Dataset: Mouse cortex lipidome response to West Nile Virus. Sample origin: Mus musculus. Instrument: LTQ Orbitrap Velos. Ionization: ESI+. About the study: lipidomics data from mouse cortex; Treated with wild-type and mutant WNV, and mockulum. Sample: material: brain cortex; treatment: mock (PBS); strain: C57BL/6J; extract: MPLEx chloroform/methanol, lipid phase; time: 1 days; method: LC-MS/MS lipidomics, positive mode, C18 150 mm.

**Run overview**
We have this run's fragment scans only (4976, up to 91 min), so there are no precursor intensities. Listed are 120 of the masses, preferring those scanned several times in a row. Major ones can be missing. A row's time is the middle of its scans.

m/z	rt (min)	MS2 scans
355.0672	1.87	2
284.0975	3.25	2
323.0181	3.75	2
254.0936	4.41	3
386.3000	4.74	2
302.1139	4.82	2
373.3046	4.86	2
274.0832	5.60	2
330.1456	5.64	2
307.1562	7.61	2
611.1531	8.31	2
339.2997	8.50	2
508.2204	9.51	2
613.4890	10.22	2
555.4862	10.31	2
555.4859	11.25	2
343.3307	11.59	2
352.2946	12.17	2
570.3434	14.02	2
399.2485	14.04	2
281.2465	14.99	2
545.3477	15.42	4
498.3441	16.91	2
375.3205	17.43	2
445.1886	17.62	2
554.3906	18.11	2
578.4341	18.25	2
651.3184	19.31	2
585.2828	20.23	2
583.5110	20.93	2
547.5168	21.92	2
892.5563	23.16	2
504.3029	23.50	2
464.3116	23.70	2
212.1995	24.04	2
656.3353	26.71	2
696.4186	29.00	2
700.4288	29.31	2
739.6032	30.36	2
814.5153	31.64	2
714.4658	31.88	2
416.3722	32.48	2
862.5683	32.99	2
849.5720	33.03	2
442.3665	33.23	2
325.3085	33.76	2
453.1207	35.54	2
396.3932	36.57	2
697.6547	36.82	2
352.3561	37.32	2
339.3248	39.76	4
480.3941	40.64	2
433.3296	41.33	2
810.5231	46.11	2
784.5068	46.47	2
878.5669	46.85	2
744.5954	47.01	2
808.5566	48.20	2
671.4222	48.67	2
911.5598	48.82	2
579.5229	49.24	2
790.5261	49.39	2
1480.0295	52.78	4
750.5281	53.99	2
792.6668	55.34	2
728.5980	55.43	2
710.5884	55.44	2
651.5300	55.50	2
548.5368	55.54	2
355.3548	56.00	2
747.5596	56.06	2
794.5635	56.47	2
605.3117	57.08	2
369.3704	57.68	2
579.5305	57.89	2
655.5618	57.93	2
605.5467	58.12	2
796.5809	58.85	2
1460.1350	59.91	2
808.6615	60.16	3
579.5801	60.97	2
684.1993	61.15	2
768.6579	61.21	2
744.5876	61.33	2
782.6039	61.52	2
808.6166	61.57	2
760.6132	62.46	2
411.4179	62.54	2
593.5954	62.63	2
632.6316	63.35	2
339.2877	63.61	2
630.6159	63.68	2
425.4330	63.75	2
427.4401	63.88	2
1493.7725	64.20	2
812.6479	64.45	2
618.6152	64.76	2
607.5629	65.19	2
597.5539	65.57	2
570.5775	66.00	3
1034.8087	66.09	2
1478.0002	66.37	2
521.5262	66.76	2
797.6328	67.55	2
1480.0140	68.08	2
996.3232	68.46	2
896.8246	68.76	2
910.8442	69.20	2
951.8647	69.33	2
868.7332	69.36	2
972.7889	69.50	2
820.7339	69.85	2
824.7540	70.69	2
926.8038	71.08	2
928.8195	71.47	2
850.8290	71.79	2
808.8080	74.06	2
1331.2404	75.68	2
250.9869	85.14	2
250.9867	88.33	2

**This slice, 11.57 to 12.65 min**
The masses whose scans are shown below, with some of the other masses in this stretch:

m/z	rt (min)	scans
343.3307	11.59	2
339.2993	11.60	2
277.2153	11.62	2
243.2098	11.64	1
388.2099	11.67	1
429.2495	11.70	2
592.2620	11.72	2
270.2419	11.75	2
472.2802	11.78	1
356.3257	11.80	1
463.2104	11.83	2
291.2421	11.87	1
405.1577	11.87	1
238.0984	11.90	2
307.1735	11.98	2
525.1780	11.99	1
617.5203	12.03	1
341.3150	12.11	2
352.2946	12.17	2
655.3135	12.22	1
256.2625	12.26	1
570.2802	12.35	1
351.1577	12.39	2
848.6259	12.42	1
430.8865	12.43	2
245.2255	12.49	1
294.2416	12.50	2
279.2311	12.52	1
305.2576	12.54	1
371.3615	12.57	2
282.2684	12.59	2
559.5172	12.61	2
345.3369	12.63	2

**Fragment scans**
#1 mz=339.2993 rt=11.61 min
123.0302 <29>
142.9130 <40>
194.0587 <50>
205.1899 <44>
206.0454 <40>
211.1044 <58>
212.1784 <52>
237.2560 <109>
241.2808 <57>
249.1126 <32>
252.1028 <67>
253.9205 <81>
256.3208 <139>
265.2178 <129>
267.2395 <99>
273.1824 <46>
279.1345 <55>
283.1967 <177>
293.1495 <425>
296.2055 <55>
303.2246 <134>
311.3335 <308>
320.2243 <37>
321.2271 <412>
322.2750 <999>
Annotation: The ion is C20H39N2O2+. Much of the strong signal is not assigned to this ion.

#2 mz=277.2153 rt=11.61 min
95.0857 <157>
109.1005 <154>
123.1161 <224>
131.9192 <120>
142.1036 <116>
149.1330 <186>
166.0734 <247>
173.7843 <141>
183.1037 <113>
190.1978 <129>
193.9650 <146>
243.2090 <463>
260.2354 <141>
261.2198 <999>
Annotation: The ion is C18H29O2+.

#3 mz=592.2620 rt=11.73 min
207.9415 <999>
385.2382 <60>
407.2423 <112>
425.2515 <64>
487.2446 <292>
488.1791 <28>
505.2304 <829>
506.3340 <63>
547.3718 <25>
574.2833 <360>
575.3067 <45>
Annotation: The ion is C28H44NNaO9P+. A better scan would help confirm this.

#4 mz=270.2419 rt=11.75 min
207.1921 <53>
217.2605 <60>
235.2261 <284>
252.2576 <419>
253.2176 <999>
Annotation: Tentative composition C16H32NO2+.

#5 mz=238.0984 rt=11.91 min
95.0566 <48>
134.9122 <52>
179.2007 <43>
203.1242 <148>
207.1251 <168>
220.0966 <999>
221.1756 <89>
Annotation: The ion is C13H17ClNO+. A better scan would help confirm this. Much of the strong signal is not assigned to this ion.

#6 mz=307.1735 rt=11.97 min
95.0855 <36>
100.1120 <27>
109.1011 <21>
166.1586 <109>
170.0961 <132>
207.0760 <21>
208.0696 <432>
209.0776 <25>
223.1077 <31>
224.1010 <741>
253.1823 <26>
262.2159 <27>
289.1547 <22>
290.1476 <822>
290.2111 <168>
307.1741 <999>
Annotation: Candidate ion formulas, none certain: C13H24N4NaO3+, score 0.27. Losses from the precursor: NH3 to 290.1476.

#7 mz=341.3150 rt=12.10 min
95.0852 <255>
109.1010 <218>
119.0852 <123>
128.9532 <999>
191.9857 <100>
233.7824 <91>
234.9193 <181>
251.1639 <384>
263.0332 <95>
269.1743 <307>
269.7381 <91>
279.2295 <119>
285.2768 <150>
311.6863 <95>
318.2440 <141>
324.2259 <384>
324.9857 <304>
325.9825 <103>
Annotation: Fragments with one fitting formula: 119.0852 C9H11+, 109.1010 C8H13+, 95.0852 C7H11+.

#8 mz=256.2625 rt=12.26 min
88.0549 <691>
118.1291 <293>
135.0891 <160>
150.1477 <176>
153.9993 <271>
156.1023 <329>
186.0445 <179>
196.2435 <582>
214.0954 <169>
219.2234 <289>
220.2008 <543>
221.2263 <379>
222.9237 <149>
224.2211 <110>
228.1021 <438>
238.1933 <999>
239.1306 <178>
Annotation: Tentative composition C16H34NO+.

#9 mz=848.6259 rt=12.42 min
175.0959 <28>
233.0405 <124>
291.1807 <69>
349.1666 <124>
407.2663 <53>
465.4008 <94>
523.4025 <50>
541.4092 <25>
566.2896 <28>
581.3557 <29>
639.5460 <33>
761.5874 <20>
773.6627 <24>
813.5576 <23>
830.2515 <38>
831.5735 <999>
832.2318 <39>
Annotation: The ion is C42H90NO15+. A better scan would help confirm this. Much of the strong signal is not assigned to this ion.

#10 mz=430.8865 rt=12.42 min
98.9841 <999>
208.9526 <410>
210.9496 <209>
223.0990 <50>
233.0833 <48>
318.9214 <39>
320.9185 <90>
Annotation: Reads as inorganic or metal-containing ion. Confidence 0.80.

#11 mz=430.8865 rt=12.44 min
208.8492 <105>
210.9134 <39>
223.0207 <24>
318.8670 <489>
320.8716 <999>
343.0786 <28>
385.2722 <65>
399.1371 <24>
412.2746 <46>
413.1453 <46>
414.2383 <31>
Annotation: Reads as inorganic or metal-containing ion. A better scan would help confirm this. Confidence 0.78.

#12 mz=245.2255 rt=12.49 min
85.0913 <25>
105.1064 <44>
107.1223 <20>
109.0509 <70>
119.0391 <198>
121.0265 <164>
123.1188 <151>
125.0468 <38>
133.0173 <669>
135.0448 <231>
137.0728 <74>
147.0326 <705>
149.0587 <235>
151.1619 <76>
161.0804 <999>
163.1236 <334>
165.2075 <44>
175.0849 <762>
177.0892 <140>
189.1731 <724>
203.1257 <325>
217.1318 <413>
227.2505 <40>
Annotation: The ion is C18H29+. A better scan would help confirm this. Much of the strong signal is not assigned to this ion.

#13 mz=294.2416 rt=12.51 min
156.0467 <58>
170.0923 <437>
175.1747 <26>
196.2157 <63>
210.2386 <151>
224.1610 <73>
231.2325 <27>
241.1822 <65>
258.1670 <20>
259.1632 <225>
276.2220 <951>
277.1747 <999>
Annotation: The ion is C18H32NO2+. A better scan would help confirm this. Much of the strong signal is not assigned to this ion.

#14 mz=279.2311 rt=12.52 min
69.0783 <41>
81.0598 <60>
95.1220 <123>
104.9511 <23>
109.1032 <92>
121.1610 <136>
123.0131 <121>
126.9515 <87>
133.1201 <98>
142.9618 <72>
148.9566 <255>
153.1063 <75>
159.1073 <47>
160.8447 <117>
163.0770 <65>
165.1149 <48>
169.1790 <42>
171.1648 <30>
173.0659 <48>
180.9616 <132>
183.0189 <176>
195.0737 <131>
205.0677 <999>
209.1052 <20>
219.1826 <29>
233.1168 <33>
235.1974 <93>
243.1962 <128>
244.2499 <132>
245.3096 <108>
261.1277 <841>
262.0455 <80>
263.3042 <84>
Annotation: Tentative composition C18H31O2+. A better scan would help confirm this. Much of the strong signal is not assigned to this ion.

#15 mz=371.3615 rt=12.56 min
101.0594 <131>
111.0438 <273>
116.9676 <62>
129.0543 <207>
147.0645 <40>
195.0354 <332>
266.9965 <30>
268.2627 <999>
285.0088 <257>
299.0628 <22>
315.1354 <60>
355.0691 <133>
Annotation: Tentative composition C22H47N2O2+. Confidence 0.71.
Fragment ions:
101.0594 C5H9O2+
111.0438 C6H7O2+
268.2627 C17H34NO+
Possible structures for C22H47N2O2 [M]+ (probability):
0.13 CCCCCCCCCCCCCC(=O)NCCC[N+](C)(C)CCCO (in silico)
0.03 CCCCCCCCCCCCCC(=O)NCCC[N+](C)(C)CC(C)O (in silico)
0.84 not listed

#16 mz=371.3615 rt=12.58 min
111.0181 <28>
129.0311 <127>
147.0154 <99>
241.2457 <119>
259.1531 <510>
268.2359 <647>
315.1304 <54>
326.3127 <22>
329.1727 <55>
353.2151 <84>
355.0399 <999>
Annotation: Tentative composition C22H47N2O2+. A better scan would help confirm this. Much of the strong signal is not assigned to this ion.

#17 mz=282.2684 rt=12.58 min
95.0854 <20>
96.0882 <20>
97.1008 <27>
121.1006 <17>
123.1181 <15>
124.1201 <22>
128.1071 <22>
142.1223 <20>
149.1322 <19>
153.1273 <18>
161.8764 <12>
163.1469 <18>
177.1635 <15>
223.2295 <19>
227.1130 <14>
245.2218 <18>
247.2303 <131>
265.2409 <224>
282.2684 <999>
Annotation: No annotation.

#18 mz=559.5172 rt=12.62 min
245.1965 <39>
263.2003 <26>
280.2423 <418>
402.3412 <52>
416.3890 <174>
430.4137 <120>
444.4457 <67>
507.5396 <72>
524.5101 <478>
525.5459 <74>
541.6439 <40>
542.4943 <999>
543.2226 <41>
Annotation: Tentative composition C36H67N2O2+. A better scan would help confirm this. Confidence 0.80.
Fragment ions:
416.3890 C28H50NO+
542.4943 C36H64NO2+ loss of NH3

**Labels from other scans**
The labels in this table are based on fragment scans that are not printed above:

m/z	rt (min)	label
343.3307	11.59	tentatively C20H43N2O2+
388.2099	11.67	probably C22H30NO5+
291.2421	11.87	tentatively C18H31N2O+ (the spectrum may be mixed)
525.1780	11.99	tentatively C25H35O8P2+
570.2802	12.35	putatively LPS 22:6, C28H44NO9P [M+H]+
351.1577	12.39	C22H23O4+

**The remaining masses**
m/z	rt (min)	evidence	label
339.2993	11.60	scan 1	probably C20H39N2O2+ (the spectrum may be mixed)
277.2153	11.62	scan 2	probably C18H29O2+
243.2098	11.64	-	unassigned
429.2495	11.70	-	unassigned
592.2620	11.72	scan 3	probably C28H44NNaO9P+
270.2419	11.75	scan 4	tentatively C16H32NO2+
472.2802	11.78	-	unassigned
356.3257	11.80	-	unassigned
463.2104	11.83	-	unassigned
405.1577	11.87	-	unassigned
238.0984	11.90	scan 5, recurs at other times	probably C13H17ClNO+ (the spectrum may be mixed) (perhaps background, or a peak's tail)
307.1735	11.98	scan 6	unassigned
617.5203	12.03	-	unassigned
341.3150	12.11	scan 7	unassigned
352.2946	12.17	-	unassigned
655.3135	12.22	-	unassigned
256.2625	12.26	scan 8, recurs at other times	tentatively C16H34NO+ (perhaps background, or a peak's tail)
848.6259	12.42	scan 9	probably C42H90NO15+ (the spectrum may be mixed)
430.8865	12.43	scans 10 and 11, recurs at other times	probably an inorganic or metal-containing ion (perhaps background, or a peak's tail)
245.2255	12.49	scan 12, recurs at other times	probably C18H29+ (the spectrum may be mixed) (perhaps background, or a peak's tail)
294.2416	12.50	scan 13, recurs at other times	probably C18H32NO2+ (the spectrum may be mixed) (perhaps background, or a peak's tail)
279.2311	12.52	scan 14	tentatively C18H31O2+ (the spectrum may be mixed)
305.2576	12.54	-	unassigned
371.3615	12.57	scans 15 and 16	tentatively C22H47N2O2+
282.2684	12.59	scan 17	unassigned
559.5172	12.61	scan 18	tentatively C36H67N2O2+
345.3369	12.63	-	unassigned